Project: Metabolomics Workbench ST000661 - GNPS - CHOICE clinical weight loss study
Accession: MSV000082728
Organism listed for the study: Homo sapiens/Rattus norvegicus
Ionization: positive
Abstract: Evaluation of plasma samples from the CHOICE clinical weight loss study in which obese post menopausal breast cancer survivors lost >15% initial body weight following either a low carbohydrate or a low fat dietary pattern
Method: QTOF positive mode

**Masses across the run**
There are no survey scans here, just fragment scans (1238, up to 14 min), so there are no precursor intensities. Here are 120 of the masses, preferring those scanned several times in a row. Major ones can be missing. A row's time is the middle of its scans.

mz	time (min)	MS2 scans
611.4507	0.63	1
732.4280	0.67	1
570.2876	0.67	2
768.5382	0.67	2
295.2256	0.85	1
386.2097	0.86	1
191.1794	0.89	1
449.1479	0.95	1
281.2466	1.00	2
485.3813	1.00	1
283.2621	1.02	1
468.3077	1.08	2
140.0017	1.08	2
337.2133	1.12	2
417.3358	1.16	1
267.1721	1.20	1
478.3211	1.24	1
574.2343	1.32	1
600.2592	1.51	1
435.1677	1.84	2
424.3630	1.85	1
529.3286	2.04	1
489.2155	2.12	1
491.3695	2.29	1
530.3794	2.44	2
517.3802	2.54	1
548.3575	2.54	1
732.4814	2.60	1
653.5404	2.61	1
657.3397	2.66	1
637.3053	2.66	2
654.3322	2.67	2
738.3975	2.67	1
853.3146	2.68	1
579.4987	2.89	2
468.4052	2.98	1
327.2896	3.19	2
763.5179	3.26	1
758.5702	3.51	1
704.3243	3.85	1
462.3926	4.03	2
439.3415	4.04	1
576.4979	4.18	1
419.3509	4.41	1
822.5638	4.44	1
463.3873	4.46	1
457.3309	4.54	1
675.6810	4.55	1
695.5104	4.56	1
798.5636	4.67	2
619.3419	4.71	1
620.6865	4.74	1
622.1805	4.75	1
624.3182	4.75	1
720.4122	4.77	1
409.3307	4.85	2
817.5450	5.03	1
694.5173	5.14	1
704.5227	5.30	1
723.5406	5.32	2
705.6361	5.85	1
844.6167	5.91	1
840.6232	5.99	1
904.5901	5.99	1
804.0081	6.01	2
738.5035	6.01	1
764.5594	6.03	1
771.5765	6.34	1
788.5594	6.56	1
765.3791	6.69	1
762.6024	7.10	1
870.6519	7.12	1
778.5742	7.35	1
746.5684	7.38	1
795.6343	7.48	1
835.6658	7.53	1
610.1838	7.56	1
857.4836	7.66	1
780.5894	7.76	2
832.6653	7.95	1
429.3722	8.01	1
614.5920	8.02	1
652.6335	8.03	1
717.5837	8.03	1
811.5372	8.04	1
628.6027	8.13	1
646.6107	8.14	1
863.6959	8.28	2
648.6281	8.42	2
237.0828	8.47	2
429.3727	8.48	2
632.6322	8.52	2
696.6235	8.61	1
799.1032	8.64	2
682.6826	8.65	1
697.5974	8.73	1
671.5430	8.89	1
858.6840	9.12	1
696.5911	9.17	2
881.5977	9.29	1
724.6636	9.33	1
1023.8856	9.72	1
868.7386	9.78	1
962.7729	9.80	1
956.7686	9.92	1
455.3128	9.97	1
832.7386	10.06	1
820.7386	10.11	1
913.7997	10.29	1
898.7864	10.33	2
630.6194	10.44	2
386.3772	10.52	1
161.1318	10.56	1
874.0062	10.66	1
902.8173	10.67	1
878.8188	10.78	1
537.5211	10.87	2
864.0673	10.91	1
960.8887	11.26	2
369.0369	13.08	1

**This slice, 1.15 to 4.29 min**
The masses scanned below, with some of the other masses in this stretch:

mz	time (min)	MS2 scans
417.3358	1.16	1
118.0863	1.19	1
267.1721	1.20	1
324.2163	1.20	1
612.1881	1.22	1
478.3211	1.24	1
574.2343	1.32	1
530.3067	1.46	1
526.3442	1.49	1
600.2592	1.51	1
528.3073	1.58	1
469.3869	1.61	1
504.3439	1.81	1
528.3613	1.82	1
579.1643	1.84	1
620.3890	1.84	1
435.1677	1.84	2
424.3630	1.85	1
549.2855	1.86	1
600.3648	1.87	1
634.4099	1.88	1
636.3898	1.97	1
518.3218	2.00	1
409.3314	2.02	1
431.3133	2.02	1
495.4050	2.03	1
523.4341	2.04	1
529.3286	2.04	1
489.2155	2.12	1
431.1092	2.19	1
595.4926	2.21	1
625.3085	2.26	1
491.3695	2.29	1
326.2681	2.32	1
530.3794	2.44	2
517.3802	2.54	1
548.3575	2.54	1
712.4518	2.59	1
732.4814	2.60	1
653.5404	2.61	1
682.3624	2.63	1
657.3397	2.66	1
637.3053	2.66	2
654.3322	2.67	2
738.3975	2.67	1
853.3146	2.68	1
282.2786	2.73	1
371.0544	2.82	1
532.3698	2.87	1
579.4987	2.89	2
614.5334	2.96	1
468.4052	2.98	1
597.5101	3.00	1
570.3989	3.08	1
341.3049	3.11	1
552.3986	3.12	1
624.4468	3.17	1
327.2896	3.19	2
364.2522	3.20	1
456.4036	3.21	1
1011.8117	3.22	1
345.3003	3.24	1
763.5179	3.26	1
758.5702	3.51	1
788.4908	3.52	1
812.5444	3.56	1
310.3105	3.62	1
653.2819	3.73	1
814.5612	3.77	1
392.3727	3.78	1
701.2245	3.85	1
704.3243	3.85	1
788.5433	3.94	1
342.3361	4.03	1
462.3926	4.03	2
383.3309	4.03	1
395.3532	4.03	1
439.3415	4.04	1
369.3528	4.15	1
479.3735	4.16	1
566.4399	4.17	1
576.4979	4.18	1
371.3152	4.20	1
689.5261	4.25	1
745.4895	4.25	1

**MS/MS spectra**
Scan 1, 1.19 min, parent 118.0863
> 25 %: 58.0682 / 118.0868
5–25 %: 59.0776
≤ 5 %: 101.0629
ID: The ion is C5H12NO2+.

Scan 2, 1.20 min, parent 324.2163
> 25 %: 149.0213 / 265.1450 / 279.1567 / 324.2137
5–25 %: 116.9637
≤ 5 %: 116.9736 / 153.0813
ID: Tentative composition C18H30NO4+.

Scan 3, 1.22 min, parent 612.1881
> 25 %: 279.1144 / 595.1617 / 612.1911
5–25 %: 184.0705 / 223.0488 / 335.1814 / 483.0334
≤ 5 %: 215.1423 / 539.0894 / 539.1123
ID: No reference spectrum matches. No formula scored well. Losses from the precursor: NH3 to 595.1617.

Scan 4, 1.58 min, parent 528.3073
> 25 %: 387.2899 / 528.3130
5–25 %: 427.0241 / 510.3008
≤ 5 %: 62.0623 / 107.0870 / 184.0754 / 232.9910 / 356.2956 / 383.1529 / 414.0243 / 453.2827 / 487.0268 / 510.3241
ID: Level 4: C27H47NO7P+.
Peak assignments: m/z 184.0754 C12H10NO+ | m/z 356.2956 C24H38NO+ | m/z 387.2899 C25H39O3+ | m/z 510.3008 C27H45NO6P+ (loss of H2O) | m/z 528.3130 C27H47NO7P+ precursor

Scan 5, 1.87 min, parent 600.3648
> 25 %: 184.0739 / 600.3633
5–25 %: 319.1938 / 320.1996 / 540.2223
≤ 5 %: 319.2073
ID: Tentative composition C31H55NO8P+. A better scan would help confirm this.
Peak assignments: m/z 184.0739 C5H15NO4P+ | m/z 319.1938 C22H25NO+• | m/z 600.3633 C31H55NO8P+ precursor

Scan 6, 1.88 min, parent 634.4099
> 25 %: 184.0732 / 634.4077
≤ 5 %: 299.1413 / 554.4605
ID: A weak lead: PC 24:2;O, C32H60NO9P, [M+H]+.
Peak assignments: m/z 184.0732 C5H15NO4P+ | m/z 299.1413 C15H24O4P+ | m/z 634.4077 C32H61NO9P+ precursor

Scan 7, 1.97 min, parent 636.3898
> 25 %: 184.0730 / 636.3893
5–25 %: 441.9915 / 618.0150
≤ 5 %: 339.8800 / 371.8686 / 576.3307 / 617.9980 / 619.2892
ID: Likely formula C31H58NO10P ([M+H]+, ion C31H59NO10P+). A better scan would help confirm this.
Peak assignments: m/z 184.0730 C5H15NO4P+ | m/z 576.3307 C28H51NO9P+ (loss of C3H8O) | m/z 636.3893 C31H59NO10P+ precursor

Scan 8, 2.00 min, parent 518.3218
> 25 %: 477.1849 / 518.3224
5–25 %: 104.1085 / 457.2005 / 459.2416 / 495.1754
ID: Tentative composition C24H50NNaO7P+. Some main peaks are unassigned, so the spectrum may be mixed.

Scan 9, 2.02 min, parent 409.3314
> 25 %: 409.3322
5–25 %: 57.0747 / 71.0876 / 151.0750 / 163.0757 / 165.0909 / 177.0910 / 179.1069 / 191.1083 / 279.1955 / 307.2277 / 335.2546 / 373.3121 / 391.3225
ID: Tentative composition C25H45O4+. A better scan would help confirm this.
Peak assignments: m/z 151.0750 C9H11O2+ | m/z 163.0757 C10H11O2+ | m/z 165.0909 C10H13O2+ | m/z 177.0910 C11H13O2+ | m/z 179.1069 C11H15O2+ | m/z 279.1955 C17H27O3+ | m/z 307.2277 C19H31O3+ | m/z 373.3121 C25H41O2+ (loss of 2 H2O) | m/z 391.3225 C25H43O3+ (loss of H2O) | m/z 409.3322 C25H45O4+ precursor

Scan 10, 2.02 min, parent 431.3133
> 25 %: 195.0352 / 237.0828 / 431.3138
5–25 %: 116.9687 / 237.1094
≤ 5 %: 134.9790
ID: Tentative composition C25H44NaO4+. This ion alone may not settle the call. Some main peaks are unassigned, so the spectrum may be mixed.

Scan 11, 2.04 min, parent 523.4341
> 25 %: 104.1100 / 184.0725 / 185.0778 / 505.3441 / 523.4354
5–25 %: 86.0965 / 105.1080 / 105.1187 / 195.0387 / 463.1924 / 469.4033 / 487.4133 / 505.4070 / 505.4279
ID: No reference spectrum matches. No formula scored well. Losses from the precursor: 3 H2O to 469.4033. Fragments with one fitting formula: 86.0965 C5H12N+.

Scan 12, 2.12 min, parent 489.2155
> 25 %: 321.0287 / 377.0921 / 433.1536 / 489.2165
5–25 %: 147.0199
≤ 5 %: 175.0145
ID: Tentative composition C23H39O7P2+. This ion alone may not settle the call.
Peak assignments: m/z 147.0199 C5H8O3P+ | m/z 321.0287 C11H15O7P2+ | m/z 377.0921 C15H23O7P2+ | m/z 433.1536 C19H31O7P2+ (loss of C4H8) | m/z 489.2165 C23H39O7P2+ precursor

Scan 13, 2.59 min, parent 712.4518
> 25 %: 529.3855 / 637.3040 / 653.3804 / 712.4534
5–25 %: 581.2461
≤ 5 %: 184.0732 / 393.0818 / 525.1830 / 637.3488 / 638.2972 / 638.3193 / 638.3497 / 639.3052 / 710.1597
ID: A weak lead: PS 32:3, C38H68NO10P, [M+H-H2O]+. A better scan would help confirm this.
Peak assignments: m/z 184.0732 C5H15NO4P+ | m/z 529.3855 C26H58O8P+ | m/z 653.3804 C35H58O9P+ (loss of C3H9N) | m/z 712.4534 C38H67NO9P+ precursor

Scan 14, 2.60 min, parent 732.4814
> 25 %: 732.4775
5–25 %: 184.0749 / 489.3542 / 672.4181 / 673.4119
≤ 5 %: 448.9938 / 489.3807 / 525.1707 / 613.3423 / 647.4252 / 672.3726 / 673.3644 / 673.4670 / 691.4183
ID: Tentative composition C38H71NO10P+. A better scan would help confirm this.

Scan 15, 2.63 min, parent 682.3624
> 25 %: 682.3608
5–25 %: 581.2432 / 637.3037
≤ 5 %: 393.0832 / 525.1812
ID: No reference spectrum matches. Candidate ion formulas, none certain: C35H56NO10S+ 0.57. If C35H56NO10S+: fragments: 637.3037 C33H49O10S+, 581.2432 C29H41O10S+, 525.1812 C25H33O10S+. Losses from the precursor: C2H7N to 637.3037.

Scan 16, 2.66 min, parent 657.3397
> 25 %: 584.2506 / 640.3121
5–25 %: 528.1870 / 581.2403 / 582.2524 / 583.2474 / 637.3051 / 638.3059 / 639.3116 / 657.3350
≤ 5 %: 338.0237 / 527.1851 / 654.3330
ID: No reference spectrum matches. Candidate ion formulas, none certain: C39H44F3N4O2+ 0.11. Losses from the precursor: NH3 to 640.3121.

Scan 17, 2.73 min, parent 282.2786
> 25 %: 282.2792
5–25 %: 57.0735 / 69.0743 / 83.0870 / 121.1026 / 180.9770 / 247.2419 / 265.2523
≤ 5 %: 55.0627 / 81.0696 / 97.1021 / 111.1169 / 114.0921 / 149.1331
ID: A weak lead: FA 18:1 amide, C18H35NO, [M+H]+.

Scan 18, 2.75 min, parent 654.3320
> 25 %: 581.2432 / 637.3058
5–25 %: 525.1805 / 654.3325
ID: [M+NH4]+ of C33H50O8P2; best candidate, uncertain: CC(C)(C)c1ccc(OP2(=O)OCC3(CO2)COP(=O)(Oc2ccc(C(C)(C)C)cc2C(C)(C)C)OC3)c(C(C)(C)C)c1.
Peak assignments: m/z 525.1805 C25H35O8P2+ | m/z 581.2432 C29H43O8P2+ (loss of C4H11N) | m/z 637.3058 C33H51O8P2+ (loss of NH3) | m/z 654.3325 C33H54NO8P2+ precursor
Possible structures for C33H50O8P2 [M+NH4]+ (probability): 0.63 CC(C)(C)c1ccc(OP2(=O)OCC3(CO2)COP(=O)(Oc2ccc(C(C)(C)C)cc2C(C)(C)C)OC3)c(C(C)(C)C)c1 | 0.37 not listed

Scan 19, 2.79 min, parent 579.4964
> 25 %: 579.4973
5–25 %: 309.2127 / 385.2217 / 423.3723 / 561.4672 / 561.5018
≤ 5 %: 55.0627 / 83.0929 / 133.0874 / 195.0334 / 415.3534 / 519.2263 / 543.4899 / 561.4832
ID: Tentative composition C36H67O5+. A better scan would help confirm this.

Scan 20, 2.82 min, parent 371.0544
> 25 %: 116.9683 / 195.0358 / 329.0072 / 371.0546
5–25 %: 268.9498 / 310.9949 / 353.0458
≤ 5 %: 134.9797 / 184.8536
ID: Reads as metal adduct ion.

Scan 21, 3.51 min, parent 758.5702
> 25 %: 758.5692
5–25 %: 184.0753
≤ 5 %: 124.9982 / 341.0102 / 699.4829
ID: Likely formula C42H80NO8P ([M+H]+, ion C42H81NO8P+).
Peak assignments: m/z 184.0753 C12H10NO+ | m/z 758.5692 C42H81NO8P+ precursor

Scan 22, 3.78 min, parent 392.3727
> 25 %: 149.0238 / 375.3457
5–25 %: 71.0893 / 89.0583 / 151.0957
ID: Likely formula C22H46O4 ([M+NH4]+, ion C22H50NO4+).
Peak assignments: m/z 151.0957 C6H15O4+ | m/z 375.3457 C22H47O4+ (loss of NH3)
Possible structures for C22H46O4 [M+NH4]+ (probability): 0.48 2-[2-(2-hexadecoxyethoxy)ethoxy]ethanol, CCCCCCCCCCCCCCCCOCCOCCOCCO | 0.52 not listed

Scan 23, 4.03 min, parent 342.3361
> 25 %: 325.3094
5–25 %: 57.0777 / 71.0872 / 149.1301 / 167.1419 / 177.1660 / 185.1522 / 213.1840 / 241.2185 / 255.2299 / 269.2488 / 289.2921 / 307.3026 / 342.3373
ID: The ion is C21H44NO2+.
Peak assignments: m/z 269.2488 C17H33O2+ (loss of C4H11N) | m/z 325.3094 C21H41O2+ (loss of NH3) | m/z 342.3373 C21H44NO2+ precursor

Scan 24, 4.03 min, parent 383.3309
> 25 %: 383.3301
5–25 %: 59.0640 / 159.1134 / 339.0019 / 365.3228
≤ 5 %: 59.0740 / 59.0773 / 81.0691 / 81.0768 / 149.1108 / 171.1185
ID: Tentative composition C27H43O+.

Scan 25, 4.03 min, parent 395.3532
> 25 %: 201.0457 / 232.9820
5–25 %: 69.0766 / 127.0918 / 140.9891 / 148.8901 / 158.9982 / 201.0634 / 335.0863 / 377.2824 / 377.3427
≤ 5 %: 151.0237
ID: Tentative composition C25H47O3+. A better scan would help confirm this. Some main peaks are unassigned, so the spectrum may be mixed.

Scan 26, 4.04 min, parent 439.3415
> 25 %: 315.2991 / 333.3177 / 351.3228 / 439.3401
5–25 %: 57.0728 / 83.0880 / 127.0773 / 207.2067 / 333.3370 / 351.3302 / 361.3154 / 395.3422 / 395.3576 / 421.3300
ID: Tentative composition C26H47O5+. A better scan would help confirm this.

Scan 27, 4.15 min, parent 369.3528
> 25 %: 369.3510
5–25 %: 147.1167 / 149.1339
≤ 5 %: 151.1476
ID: Tentative composition C27H45+.

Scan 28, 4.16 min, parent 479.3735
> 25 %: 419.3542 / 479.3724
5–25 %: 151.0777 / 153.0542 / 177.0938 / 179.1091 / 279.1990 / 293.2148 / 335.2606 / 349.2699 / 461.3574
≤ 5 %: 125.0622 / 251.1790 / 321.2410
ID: The ion is C29H51O5+. A better scan would help confirm this.

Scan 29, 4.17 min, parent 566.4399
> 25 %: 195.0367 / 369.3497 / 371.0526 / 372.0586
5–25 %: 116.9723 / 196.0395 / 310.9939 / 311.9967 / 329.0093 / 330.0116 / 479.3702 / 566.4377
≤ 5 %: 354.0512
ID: Tentative composition C33H60NO6+. A better scan would help confirm this. Some main peaks are unassigned, so the spectrum may be mixed.

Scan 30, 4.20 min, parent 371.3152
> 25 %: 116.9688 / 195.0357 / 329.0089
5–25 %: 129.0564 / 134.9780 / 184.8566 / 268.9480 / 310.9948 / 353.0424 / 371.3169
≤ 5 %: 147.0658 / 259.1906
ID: The ion is C22H43O4+. A better scan would help confirm this. Some main peaks are unassigned, so the spectrum may be mixed.

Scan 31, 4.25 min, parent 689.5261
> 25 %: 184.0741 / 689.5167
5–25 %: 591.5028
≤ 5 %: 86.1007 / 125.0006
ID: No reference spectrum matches. Candidate ion formulas, none certain: C42H74O5P+ 0.11.

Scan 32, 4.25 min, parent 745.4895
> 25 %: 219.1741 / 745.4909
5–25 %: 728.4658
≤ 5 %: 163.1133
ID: [M+NH4]+ of C44H61N3O6; best candidate, uncertain: CC(C)(C)c1cc(Cn2c(=O)n(Cc3cc(C(C)(C)C)c(O)c(C(C)(C)C)c3)c(=O)n(Cc3cc(C(C)(C)C)c(O)c(C(C)(C)C)c3)c2=O)ccc1O.
Peak assignments: m/z 219.1741 C15H23O+ | m/z 728.4658 C44H62N3O6+ (loss of NH3) | m/z 745.4909 C44H65N4O6+ precursor
Possible structures for C44H61N3O6 [M+NH4]+ (probability): 0.67 CC(C)(C)c1cc(Cn2c(=O)n(Cc3cc(C(C)(C)C)c(O)c(C(C)(C)C)c3)c(=O)n(Cc3cc(C(C)(C)C)c(O)c(C(C)(C)C)c3)c2=O)ccc1O | 0.33 not listed

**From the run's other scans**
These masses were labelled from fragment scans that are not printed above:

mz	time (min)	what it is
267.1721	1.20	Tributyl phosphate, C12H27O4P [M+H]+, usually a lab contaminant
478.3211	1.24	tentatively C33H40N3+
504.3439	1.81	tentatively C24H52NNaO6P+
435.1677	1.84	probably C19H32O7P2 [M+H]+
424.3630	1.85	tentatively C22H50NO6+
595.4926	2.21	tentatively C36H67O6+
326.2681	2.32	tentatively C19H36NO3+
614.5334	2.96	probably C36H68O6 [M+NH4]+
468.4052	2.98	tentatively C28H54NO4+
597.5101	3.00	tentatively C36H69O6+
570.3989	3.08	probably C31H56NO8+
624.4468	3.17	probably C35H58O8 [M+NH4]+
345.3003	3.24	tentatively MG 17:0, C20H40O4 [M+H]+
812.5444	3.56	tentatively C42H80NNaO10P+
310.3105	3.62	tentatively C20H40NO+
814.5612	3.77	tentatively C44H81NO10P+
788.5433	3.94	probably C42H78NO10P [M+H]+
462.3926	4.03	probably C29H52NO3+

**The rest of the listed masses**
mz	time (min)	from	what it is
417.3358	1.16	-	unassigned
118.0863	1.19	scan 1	probably C5H12NO2+
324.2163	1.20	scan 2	tentatively C18H30NO4+
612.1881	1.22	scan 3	unassigned
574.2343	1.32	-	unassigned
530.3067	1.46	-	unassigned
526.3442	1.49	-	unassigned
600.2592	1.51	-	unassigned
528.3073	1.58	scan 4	C27H47NO7P+
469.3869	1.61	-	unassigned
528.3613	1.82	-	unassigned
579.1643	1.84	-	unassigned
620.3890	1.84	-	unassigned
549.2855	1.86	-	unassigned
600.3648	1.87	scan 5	tentatively C31H55NO8P+
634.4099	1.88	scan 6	tentatively PC 24:2;O, C32H60NO9P [M+H]+
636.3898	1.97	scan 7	probably C31H58NO10P [M+H]+
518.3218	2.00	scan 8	tentatively C24H50NNaO7P+ (the spectrum may be mixed)
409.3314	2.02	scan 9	tentatively C25H45O4+
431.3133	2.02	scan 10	tentatively C25H44NaO4+ (the spectrum may be mixed)
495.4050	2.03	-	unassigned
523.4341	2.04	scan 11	unassigned
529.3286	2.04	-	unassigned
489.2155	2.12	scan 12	tentatively C23H39O7P2+
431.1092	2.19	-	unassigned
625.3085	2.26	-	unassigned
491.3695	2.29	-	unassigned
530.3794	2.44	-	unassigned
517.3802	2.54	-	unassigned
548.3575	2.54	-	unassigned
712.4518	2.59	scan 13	tentatively PS 32:3, C38H68NO10P [M+H-H2O]+
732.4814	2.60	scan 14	tentatively C38H71NO10P+
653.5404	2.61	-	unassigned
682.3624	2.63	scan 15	unassigned
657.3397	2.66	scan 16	unassigned
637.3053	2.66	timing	probably [M+H]+ of the molecule that gives 654.3322 (C33H50O8P2), usually a lab contaminant
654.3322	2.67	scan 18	tentatively CC(C)(C)c1ccc(OP2(=O)OCC3(CO2)COP(=O)(Oc2ccc(C(C)(C)C)cc2C(C)(C)C)OC3)c(C(C)(C)C)c1, C33H50O8P2 [M+NH4]+, usually a lab contaminant
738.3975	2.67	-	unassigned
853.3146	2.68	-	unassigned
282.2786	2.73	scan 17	tentatively FA 18:1 amide, C18H35NO [M+H]+, usually a lab contaminant
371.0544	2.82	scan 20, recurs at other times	probably a metal adduct ion (perhaps background, or a peak's tail)
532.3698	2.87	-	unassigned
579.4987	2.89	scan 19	tentatively C36H67O5+
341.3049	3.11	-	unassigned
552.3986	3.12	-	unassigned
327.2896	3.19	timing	probably [M+H-H2O]+ of the molecule that gives 345.3003 (tentatively MG 17:0)
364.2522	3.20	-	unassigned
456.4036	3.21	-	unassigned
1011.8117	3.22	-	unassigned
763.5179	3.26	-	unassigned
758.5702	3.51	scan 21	probably C42H80NO8P [M+H]+
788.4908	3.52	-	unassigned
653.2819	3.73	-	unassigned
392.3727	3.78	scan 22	probably C22H46O4 [M+NH4]+
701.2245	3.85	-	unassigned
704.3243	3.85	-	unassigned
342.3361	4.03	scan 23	C21H44NO2+
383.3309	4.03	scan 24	tentatively C27H43O+
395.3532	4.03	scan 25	tentatively C25H47O3+ (the spectrum may be mixed)
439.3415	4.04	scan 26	tentatively C26H47O5+
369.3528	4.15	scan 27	tentatively C27H45+
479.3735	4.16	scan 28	probably C29H51O5+
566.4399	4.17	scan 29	tentatively C33H60NO6+ (the spectrum may be mixed)
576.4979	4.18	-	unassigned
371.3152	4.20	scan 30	probably C22H43O4+ (the spectrum may be mixed)
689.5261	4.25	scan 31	unassigned
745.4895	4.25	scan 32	tentatively CC(C)(C)c1cc(Cn2c(=O)n(Cc3cc(C(C)(C)C)c(O)c(C(C)(C)C)c3)c(=O)n(Cc3cc(C(C)(C)C)c(O)c(C(C)(C)C)c3)c2=O)ccc1O, C44H61N3O6 [M+NH4]+, usually a lab contaminant

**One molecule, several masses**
- At 2.67 min, 2 masses probably come from one molecule, tentatively CC(C)(C)c1ccc(OP2(=O)OCC3(CO2)COP(=O)(Oc2ccc(C(C)(C)C)cc2C(C)(C)C)OC3)c(C(C)(C)C)c1 (C33H50O8P2), usually a lab contaminant: 654.3322 [M+NH4]+ and 637.3053 [M+H]+.
- At 3.24 min, 2 masses probably come from one molecule, tentatively MG 17:0 (C20H40O4): 345.3003 [M+H]+ and 327.2896 [M+H-H2O]+.